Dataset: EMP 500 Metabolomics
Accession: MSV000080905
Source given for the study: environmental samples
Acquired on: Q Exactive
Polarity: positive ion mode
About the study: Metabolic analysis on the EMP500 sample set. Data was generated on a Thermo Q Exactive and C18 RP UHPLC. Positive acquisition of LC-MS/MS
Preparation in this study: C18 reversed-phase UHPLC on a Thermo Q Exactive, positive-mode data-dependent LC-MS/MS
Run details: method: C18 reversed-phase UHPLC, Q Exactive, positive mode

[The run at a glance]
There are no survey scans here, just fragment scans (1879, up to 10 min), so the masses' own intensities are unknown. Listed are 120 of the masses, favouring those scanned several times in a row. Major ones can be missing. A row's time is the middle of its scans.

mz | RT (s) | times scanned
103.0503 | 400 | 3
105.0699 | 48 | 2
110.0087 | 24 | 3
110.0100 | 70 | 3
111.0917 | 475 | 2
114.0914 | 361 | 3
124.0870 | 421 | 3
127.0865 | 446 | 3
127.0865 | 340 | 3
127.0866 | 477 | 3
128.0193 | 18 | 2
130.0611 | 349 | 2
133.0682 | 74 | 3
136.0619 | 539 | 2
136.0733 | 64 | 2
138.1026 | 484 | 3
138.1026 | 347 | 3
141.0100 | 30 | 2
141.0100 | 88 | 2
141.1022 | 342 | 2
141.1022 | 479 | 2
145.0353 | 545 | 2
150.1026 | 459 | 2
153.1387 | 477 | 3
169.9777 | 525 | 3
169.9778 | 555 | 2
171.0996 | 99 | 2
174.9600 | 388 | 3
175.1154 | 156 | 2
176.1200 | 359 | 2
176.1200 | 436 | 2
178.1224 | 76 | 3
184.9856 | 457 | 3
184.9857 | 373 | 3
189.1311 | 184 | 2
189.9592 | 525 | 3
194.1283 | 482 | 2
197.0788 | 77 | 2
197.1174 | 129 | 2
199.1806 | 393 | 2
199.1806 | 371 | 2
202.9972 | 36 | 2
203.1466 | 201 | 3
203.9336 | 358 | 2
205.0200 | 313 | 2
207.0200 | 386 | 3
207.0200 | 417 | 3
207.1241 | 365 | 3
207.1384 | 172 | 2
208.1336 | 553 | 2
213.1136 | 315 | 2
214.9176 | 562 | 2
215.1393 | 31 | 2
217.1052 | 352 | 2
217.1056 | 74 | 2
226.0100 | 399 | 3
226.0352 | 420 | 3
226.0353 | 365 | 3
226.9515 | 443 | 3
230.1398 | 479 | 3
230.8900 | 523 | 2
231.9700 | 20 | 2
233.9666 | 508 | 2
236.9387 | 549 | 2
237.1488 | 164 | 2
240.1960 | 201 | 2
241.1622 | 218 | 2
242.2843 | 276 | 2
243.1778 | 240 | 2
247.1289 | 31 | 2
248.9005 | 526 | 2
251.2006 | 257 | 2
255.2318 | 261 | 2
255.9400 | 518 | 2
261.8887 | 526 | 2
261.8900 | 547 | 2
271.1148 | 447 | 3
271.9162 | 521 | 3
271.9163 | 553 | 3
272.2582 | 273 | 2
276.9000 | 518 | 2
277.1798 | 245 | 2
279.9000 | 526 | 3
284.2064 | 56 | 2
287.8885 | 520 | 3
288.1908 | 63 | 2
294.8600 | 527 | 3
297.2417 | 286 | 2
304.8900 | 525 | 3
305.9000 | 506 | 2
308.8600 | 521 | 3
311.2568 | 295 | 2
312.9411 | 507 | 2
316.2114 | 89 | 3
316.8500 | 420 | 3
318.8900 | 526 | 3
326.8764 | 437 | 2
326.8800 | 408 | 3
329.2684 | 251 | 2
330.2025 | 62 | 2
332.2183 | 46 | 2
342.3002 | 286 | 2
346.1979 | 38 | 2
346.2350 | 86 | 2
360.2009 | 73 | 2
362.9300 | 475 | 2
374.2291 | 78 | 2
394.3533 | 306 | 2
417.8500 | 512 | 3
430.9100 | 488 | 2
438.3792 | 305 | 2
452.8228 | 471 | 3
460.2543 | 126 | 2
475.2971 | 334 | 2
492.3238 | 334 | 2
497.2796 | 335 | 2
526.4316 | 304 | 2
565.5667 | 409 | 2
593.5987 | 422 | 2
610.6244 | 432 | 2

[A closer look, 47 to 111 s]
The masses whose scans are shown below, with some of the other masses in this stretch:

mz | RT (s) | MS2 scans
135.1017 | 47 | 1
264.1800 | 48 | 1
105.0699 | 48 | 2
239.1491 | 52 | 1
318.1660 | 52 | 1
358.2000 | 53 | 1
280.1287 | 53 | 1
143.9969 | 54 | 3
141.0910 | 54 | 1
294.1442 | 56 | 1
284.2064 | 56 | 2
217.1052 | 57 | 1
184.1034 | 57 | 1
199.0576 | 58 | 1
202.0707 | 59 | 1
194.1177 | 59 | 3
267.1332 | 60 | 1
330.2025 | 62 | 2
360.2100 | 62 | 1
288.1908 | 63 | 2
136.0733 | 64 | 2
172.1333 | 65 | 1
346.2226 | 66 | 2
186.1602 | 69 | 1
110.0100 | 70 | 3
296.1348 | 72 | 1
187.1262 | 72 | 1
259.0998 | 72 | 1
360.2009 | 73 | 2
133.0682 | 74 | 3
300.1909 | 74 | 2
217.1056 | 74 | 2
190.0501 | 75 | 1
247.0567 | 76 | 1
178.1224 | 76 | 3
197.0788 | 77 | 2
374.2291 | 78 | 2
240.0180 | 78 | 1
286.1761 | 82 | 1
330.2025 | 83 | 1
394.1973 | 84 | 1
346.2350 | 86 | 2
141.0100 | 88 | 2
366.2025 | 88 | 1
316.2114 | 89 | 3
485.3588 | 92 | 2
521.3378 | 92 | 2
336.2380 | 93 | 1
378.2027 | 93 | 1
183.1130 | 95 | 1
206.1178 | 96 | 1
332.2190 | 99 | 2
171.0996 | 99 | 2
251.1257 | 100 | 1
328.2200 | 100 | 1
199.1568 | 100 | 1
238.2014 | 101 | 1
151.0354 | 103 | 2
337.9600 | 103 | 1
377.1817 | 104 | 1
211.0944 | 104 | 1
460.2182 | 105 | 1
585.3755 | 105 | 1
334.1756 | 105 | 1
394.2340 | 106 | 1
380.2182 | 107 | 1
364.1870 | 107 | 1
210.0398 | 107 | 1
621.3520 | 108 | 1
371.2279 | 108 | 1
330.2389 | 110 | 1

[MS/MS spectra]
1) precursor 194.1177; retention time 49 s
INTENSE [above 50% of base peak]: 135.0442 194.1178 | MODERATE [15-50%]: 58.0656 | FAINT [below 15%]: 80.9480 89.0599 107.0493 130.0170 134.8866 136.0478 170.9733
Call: Ion C11H16NO2+, likely [M]+ of C11H16NO2; structure open. Estimated probability 0.87.
Assigned peaks: 194.1178 C11H16NO2+ precursor; 135.0442 C8H7O2+ (loss of C3H9N); 107.0493 C7H7O+ (loss of C4H9NO); 58.0656 C3H8N+ (loss of C8H8O2)
Ranked candidates for C11H16NO2 [M]+: (4-carboxyphenyl)methyl-trimethylazanium, C[N+](C)(C)Cc1ccc(C(=O)O)cc1, p=0.57; (3-carboxyphenyl)methyl-trimethylazanium, C[N+](C)(C)Cc1cccc(C(=O)O)c1, p=0.06; something else, p=0.37

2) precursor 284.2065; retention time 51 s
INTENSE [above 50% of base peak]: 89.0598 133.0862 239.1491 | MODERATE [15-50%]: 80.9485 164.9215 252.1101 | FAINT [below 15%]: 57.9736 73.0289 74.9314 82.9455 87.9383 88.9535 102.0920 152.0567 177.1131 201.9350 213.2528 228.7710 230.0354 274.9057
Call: Ion C12H30NO6+, likely [M+NH4]+ of C12H26O6; structure open. This scan alone may not settle the call. Estimated probability 0.84.
Assigned peaks: 239.1491 C10H23O6+ (loss of C2H7N); 133.0862 C6H13O3+; 89.0598 C4H9O2+; 73.0289 C3H5O2+

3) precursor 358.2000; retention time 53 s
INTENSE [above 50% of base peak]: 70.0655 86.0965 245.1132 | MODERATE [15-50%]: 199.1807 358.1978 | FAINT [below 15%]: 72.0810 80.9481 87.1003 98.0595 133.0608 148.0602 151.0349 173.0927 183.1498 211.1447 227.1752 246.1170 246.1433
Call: Tentatively Ile-Pro-Glu, CCC(C)C(N)C(=O)N1CCCC1C(=O)NC(CCC(=O)O)C(=O)O or a related isomer (C16H27N3O6, [M+H]+). Estimated probability 0.53.
Assigned peaks: 358.1978 C16H28N3O6+ precursor; 245.1132 C10H17N2O5+ (loss of C6H11NO); 227.1752 C12H23N2O2+ (loss of C4H5NO4); 211.1447 C11H19N2O2+ (loss of C5H9NO4); 199.1807 C11H23N2O+ (loss of C5H5NO5); 183.1498 C10H19N2O+ (loss of C6H9NO5); 133.0608 C4H9N2O3+; 86.0965 C5H12N+; 70.0655 C4H8N+
Ranked candidates for C16H27N3O6 [M+H]+: Ile-Pro-Glu, CCC(C)C(N)C(=O)N1CCCC1C(=O)NC(CCC(=O)O)C(=O)O, p=0.13; Leu-Pro-Glu, CC(C)CC(N)C(=O)N1CCCC1C(=O)NC(CCC(=O)O)C(=O)O, p=0.10; something else, p=0.77

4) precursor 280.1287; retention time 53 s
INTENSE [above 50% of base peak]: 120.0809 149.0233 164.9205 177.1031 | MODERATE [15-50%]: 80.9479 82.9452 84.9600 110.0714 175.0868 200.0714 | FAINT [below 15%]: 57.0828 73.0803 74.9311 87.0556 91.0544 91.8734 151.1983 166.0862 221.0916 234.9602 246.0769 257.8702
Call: [M+H]+ of C13H17N3O4; probably asparaginyl-phenylalanine, NC(=O)CC(N)C(=O)NC(Cc1ccccc1)C(=O)O or a near isomer. Estimated probability 0.77. Likely class: Carboxylic acids and derivatives.
Assigned peaks: 221.0916 C11H13N2O3+ (loss of C2H5NO); 200.0714 C12H10NO2+; 177.1031 C10H13N2O+ (loss of C3H5NO3); 175.0868 C10H11N2O+ (loss of C3H7NO3); 166.0862 C9H12NO2+ (loss of C4H6N2O2); 149.0233 C8H5O3+ (loss of C5H13N3O); 120.0809 C8H10N+ (loss of C5H8N2O4); 110.0714 C5H8N3+ (loss of C8H10O4); 91.0544 C7H7+ (loss of C6H11N3O4); 87.0556 C3H7N2O+ (loss of C10H11NO3)
Ranked candidates for C13H17N3O4 [M+H]+: asparaginyl-phenylalanine, NC(=O)CC(N)C(=O)NC(Cc1ccccc1)C(=O)O, p=0.38; Gly-Gly-Phe, NCC(=O)NCC(=O)NC(Cc1ccccc1)C(=O)O, p=0.04; something else, p=0.58

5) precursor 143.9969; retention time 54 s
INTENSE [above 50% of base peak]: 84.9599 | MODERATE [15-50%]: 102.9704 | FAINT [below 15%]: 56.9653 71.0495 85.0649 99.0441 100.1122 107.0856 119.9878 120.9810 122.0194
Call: Likely inorganic or metal-containing ion. Estimated probability 0.80.

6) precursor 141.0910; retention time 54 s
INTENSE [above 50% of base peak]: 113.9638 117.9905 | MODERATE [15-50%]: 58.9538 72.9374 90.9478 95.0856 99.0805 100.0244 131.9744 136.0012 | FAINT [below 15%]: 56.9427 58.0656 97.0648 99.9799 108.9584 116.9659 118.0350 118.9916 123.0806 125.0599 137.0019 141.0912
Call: Ion C8H13O2+, likely [M+H]+ of C8H12O2; structure open. Some main peaks are unassigned, so the spectrum may be mixed.

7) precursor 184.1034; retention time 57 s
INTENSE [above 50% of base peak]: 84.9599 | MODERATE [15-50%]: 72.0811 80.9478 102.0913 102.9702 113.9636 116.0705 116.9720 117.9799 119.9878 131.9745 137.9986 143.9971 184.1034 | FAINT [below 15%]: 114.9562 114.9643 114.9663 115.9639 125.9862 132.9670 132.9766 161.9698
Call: Formula: undetermined. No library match.

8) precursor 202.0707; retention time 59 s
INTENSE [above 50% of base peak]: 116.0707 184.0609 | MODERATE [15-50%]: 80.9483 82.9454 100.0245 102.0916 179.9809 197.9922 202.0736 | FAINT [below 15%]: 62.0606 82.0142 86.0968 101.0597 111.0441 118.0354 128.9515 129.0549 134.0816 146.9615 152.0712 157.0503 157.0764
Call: Tentative composition C8H12NO5+. Estimated probability 0.59.
Assigned peaks: 202.0736 C8H12NO5+ precursor; 184.0609 C8H10NO4+ (loss of H2O); 157.0503 C7H9O4+ (loss of CH3NO); 129.0549 C6H9O3+ (loss of C2H3NO2); 116.0707 C5H10NO2+ (loss of C3H2O3); 111.0441 C6H7O2+ (loss of C2H5NO3); 102.0916 C5H12NO+ (loss of C3O4); 101.0597 C5H9O2+ (loss of C3H3NO3); 86.0968 C5H12N+ (loss of C3O5); 62.0606 C2H8NO+ (loss of C6H4O4)

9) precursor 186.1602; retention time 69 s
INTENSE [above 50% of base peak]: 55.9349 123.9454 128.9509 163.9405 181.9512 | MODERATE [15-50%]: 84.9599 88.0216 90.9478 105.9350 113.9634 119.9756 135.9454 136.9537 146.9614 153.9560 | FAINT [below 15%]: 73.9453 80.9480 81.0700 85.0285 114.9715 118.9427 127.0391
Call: Small ions: 81.0700 C6H9+. Formula: undetermined. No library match.

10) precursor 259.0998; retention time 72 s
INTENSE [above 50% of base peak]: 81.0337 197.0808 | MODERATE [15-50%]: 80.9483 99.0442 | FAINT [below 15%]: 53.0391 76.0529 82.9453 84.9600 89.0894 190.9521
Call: Tentative composition C12H19O4S+. Another ion of the same compound would help confirm this. Estimated probability 0.56.
Assigned peaks: 197.0808 C10H13O4+ (loss of C2H6S); 99.0442 C5H7O2+ (loss of C7H12O2S); 81.0337 C5H5O+ (loss of C7H14O3S); 53.0391 C4H5+

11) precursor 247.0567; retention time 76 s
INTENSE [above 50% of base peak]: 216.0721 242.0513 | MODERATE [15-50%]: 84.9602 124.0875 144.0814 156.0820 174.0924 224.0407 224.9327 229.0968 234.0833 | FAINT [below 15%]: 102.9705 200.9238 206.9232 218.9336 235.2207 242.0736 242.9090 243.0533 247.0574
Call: Tentative composition C11H12NaO5+. Another ion of the same compound would help confirm this. Some main peaks are unassigned, so the spectrum may be mixed.

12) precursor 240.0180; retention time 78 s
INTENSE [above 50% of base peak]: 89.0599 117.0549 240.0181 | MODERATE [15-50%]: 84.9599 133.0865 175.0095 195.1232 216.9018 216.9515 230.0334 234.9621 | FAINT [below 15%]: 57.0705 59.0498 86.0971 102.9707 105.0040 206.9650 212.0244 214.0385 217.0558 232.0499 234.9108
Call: Mass differences fit CO to 212.0244. Small ions: 117.0549 C5H9O3+, 89.0599 C4H9O2+, 59.0498 C3H7O+, 57.0705 C4H9+. Formula: undetermined. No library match.

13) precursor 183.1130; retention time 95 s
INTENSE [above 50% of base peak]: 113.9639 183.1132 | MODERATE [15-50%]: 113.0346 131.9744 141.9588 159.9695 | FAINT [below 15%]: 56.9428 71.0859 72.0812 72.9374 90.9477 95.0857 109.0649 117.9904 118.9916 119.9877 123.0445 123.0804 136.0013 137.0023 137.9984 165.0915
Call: Likely inorganic or metal-containing ion. Estimated probability 0.80.

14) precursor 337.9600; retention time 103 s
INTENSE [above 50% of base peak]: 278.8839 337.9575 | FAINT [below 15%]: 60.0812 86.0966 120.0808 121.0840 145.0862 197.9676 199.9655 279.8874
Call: Small ions: 86.0966 C5H12N+, 60.0812 C3H10N+. Formula: undetermined. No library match.

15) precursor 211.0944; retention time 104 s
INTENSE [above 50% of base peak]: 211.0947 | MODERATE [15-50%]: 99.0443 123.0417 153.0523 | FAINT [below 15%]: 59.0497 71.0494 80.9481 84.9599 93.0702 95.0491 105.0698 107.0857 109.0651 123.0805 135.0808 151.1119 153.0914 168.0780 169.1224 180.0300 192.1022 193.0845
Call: Ion C9H16NaO4+, likely [M+Na]+ of C9H16O4; structure open. Estimated probability 0.75.
Assigned peaks: 211.0947 C9H16NaO4+ precursor; 193.0845 C9H14NaO3+ (loss of H2O); 153.0914 C9H13O2+; 153.0523 C6H10NaO3+ (loss of C3H6O); 135.0808 C9H11O+; 123.0805 C8H11O+; 123.0417 C5H8NaO2+ (loss of C4H8O2); 109.0651 C7H9O+; 107.0857 C8H11+; 105.0698 C8H9+; 99.0443 C5H7O2+ (loss of C4H9NaO2); 95.0491 C6H7O+; 93.0702 C7H9+; 71.0494 C4H7O+ (loss of C5H9NaO3); 59.0497 C3H7O+ (loss of C6H9NaO3)

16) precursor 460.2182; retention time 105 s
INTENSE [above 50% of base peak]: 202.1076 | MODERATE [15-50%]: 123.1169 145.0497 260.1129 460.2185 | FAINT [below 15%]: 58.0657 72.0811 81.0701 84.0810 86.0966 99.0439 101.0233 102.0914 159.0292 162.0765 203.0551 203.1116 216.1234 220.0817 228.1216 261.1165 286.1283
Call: Tentative composition C21H34NO10+. Estimated probability 0.58.
Assigned peaks: 460.2185 C21H34NO10+ precursor; 260.1129 C11H18NO6+; 203.0551 C8H11O6+; 202.1076 C9H16NO4+; 162.0765 C6H12NO4+; 145.0497 C6H9O4+; 123.1169 C9H15+; 102.0914 C5H12NO+; 86.0966 C5H12N+; 84.0810 C5H10N+; 81.0701 C6H9+
Ranked candidates for C21H33NO10 [M+H]+: CC1(C)CC(OC(=O)CCC(=O)O)CC(C)(C)N1CCOC(=O)CCC(=O)OCC(=O)O (in silico), p=0.11; something else, p=0.89

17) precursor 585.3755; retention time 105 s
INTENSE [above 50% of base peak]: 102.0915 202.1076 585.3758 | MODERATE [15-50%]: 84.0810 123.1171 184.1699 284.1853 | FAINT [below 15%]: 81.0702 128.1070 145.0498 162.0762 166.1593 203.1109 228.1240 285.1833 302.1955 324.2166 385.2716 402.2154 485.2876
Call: Tentative composition C30H53N2O9+. Estimated probability 0.69.
Assigned peaks: 585.3758 C30H53N2O9+ precursor; 485.2876 C24H41N2O8+ (loss of C6H12O); 385.2716 C20H37N2O5+; 302.1955 C15H28NO5+; 284.1853 C15H26NO4+; 228.1240 C11H18NO4+; 202.1076 C9H16NO4+; 184.1699 C11H22NO+; 166.1593 C11H20N+; 162.0762 C6H12NO4+; 145.0498 C6H9O4+; 128.1070 C7H14NO+; 123.1171 C9H15+; 102.0915 C5H12NO+; 84.0810 C5H10N+; 81.0702 C6H9+
Ranked candidates for C30H52N2O9 [M+H]+: CC1(C)CC(OC(=O)CCC(=O)OC2CC(C)(C)N(CCOC(=O)CCC(=O)O)C(C)(C)C2)CC(C)(C)N1CCO (in silico), p=0.10; something else, p=0.90

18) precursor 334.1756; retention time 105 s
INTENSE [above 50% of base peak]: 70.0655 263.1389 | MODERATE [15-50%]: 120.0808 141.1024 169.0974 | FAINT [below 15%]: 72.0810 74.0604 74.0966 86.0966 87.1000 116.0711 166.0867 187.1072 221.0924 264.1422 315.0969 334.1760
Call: Tentatively Ala-Phe-Pro, CC(N)C(=O)NC(Cc1ccccc1)C(=O)N1CCCC1C(=O)O or a related isomer (C17H23N3O4, [M+H]+). Estimated probability 0.52.
Assigned peaks: 334.1760 C17H24N3O4+ precursor; 263.1389 C14H19N2O3+ (loss of C3H5NO); 187.1072 C8H15N2O3+ (loss of C9H9NO); 169.0974 C8H13N2O2+ (loss of C9H11NO2); 166.0867 C9H12NO2+ (loss of C8H12N2O2); 141.1024 C7H13N2O+ (loss of C10H11NO3); 120.0808 C8H10N+; 116.0711 C5H10NO2+; 86.0966 C5H12N+; 70.0655 C4H8N+
Ranked candidates for C17H23N3O4 [M+H]+: Ala-Phe-Pro, CC(N)C(=O)NC(Cc1ccccc1)C(=O)N1CCCC1C(=O)O, p=0.26; Ala-Pro-Phe, CC(N)C(=O)N1CCCC1C(=O)NC(Cc1ccccc1)C(=O)O, p=0.22; something else, p=0.52

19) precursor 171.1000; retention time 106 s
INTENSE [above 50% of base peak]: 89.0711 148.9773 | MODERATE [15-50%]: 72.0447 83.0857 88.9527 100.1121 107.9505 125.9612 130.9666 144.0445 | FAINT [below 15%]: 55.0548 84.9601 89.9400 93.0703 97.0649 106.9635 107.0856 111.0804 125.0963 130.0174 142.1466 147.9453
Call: Small ions: 125.0963 C8H13O+, 107.0856 C8H11+, 83.0857 C6H11+. Formula: undetermined. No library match.

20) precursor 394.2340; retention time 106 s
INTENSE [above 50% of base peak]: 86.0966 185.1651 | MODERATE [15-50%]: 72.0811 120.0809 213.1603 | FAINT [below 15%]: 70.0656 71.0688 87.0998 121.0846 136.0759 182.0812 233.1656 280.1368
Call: Tentatively Leu-Val-Tyr, CC(C)CC(N)C(=O)NC(C(=O)NC(Cc1ccc(O)cc1)C(=O)O)C(C)C or a related isomer (C20H31N3O5, [M+H]+). Estimated probability 0.52. Likely class: Polypeptides.
Assigned peaks: 233.1656 C14H21N2O+ (loss of C6H11NO4); 213.1603 C11H21N2O2+ (loss of C9H11NO3); 185.1651 C10H21N2O+; 182.0812 C9H12NO3+; 136.0759 C8H10NO+; 120.0809 C8H10N+; 86.0966 C5H12N+; 72.0811 C4H10N+; 70.0656 C4H8N+
Ranked candidates for C20H31N3O5 [M+H]+: Leu-Val-Tyr, CC(C)CC(N)C(=O)NC(C(=O)NC(Cc1ccc(O)cc1)C(=O)O)C(C)C, p=0.41; Ile-Val-Tyr, CCC(C)C(N)C(=O)NC(C(=O)NC(Cc1ccc(O)cc1)C(=O)O)C(C)C, p=0.12; something else, p=0.47

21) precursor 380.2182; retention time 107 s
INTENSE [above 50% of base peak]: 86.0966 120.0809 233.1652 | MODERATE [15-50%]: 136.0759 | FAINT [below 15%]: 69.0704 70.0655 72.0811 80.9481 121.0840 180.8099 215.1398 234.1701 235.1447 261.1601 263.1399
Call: Ion C19H30N3O5+, likely [M+H]+ of C19H29N3O5; structure open. Estimated probability 1.00. Likely class: Polypeptides.
Assigned peaks: 261.1601 C15H21N2O2+ (loss of C4H9NO3); 235.1447 C13H19N2O2+ (loss of C6H11NO3); 233.1652 C14H21N2O+ (loss of C5H9NO4); 136.0759 C8H10NO+; 120.0809 C8H10N+; 86.0966 C5H12N+; 72.0811 C4H10N+; 70.0655 C4H8N+
Ranked candidates for C19H29N3O5 [M+H]+: Ile-Phe-Thr, CCC(C)C(N)C(=O)NC(Cc1ccccc1)C(=O)NC(C(=O)O)C(C)O, p=0.22; Leu-Phe-Thr, CC(C)CC(N)C(=O)NC(Cc1ccccc1)C(=O)NC(C(=O)O)C(C)O, p=0.19; something else, p=0.59

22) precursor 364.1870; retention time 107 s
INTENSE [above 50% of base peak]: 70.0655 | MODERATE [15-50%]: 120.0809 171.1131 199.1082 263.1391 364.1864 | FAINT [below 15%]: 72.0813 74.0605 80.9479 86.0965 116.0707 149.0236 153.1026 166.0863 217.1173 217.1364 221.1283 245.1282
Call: [M+H]+ of C18H25N3O5; probably Thr-Pro-Phe, CC(O)C(N)C(=O)N1CCCC1C(=O)NC(Cc1ccccc1)C(=O)O or a near isomer. Estimated probability 0.73. Likely class: Polypeptides.
Assigned peaks: 364.1864 C18H26N3O5+ precursor; 263.1391 C14H19N2O3+ (loss of C4H7NO2); 199.1082 C9H15N2O3+ (loss of C9H11NO2); 171.1131 C8H15N2O2+ (loss of C10H11NO3); 166.0863 C9H12NO2+ (loss of C9H14N2O3); 120.0809 C8H10N+; 86.0965 C5H12N+; 74.0605 C3H8NO+; 70.0655 C4H8N+

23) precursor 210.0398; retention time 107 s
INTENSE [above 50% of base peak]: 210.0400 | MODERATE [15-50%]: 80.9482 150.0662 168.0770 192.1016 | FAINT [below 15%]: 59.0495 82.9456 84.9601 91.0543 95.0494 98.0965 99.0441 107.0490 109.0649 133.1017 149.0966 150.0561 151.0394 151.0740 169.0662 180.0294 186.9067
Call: Mass differences fit CH2O to 180.0294. Small ions: 95.0494 C6H7O+. Formula: undetermined. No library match.

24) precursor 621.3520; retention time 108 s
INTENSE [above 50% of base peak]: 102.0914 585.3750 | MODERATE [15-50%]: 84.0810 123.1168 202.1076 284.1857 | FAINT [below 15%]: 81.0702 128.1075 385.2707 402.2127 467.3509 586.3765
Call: Mass differences fit HCl to 585.3750. Small ions: 128.1075 C7H14NO+, 123.1168 C9H15+, 102.0914 C5H12NO+, 84.0810 C5H10N+, 81.0702 C6H9+. Formula: undetermined. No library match.

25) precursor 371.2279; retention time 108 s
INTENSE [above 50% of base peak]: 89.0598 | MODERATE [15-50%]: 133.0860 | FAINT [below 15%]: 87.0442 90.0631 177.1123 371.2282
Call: [M+H]+ of C16H34O9, probably Octaethylene glycol, OCCOCCOCCOCCOCCOCCOCCOCCO. Estimated probability 0.74. Likely class: Organooxygen compounds.
Assigned peaks: 371.2282 C16H35O9+ precursor; 177.1123 C8H17O4+ from *CCOCCOCCOCCO; 133.0860 C6H13O3+ from *CCOCCOCCO; 89.0598 C4H9O2+ from *CCOCCO
Ranked candidates for C16H34O9 [M+H]+: Octaethylene glycol, OCCOCCOCCOCCOCCOCCOCCOCCO, p=0.74; something else, p=0.26

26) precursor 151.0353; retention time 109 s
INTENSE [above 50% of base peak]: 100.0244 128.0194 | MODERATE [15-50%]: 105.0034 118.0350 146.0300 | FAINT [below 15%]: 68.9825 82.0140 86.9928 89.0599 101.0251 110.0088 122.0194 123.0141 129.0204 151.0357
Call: Likely magnesium adduct ion: MgC5H7N2O2+. Estimated probability 0.79.

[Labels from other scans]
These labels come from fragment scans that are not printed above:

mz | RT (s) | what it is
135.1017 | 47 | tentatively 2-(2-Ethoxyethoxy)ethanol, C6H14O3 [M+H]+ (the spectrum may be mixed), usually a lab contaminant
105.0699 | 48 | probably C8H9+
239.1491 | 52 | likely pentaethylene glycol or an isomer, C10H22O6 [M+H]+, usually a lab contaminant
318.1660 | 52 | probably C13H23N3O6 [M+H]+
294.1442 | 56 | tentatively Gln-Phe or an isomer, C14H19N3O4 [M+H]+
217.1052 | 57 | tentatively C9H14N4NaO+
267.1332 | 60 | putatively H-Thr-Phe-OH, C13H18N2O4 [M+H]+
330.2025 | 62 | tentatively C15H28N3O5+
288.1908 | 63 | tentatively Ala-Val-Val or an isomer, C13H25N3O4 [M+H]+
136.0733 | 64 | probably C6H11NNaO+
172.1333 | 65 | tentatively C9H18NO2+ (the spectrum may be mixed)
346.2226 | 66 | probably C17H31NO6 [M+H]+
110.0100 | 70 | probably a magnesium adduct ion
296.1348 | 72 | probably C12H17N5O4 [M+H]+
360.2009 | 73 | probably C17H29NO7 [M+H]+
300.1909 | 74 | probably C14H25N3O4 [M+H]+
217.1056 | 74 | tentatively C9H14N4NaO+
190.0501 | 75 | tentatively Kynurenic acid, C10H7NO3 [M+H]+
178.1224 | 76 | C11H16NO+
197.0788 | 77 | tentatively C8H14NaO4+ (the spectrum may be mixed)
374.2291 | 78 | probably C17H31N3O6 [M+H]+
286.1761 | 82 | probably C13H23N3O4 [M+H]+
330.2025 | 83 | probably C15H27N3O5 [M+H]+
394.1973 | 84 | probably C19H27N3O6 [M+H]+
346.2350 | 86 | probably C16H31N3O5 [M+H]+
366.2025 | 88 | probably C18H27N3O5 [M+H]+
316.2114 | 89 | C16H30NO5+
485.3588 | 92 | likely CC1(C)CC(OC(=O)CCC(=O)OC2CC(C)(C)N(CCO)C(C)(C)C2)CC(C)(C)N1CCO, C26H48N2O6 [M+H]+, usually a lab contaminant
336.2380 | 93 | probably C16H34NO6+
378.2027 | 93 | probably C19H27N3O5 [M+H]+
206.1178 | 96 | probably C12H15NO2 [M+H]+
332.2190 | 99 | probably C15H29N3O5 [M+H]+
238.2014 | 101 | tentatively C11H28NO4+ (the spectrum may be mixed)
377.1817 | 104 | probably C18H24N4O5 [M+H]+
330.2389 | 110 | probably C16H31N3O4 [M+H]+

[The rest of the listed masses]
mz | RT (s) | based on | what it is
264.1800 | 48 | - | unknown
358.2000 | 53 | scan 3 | tentatively Ile-Pro-Glu or an isomer, C16H27N3O6 [M+H]+
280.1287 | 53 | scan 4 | likely asparaginyl-phenylalanine or an isomer, C13H17N3O4 [M+H]+
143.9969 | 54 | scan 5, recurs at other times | probably an inorganic or metal-containing ion (perhaps background, or a peak's tail)
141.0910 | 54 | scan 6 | probably C8H12O2 [M+H]+ (the spectrum may be mixed)
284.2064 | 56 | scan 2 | probably C12H26O6 [M+NH4]+
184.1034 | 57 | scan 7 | unknown
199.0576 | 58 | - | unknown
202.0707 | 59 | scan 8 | tentatively C8H12NO5+
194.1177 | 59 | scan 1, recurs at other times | probably C11H16NO2 [M]+ (perhaps background, or a peak's tail)
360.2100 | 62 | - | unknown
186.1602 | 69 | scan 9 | unknown
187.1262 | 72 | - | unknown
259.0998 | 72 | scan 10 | tentatively C12H19O4S+
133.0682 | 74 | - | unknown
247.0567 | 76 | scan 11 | tentatively C11H12NaO5+ (the spectrum may be mixed)
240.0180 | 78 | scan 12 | unknown
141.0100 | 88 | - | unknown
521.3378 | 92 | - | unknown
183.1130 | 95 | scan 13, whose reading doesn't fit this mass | unknown
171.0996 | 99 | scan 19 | unknown
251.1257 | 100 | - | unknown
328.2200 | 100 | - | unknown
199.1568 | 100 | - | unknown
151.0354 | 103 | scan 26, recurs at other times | probably a magnesium adduct ion (perhaps background, or a peak's tail)
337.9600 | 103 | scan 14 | unknown
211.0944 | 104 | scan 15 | probably C9H16O4 [M+Na]+
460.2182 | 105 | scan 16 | tentatively C21H34NO10+
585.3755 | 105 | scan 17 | tentatively C30H53N2O9+
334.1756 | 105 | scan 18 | tentatively Ala-Phe-Pro or an isomer, C17H23N3O4 [M+H]+
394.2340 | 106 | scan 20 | tentatively Leu-Val-Tyr or an isomer, C20H31N3O5 [M+H]+
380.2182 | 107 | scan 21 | probably C19H29N3O5 [M+H]+
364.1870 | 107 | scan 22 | likely Thr-Pro-Phe or an isomer, C18H25N3O5 [M+H]+
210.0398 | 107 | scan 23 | unknown
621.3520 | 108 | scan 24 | unknown
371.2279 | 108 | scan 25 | likely Octaethylene glycol, C16H34O9 [M+H]+, usually a lab contaminant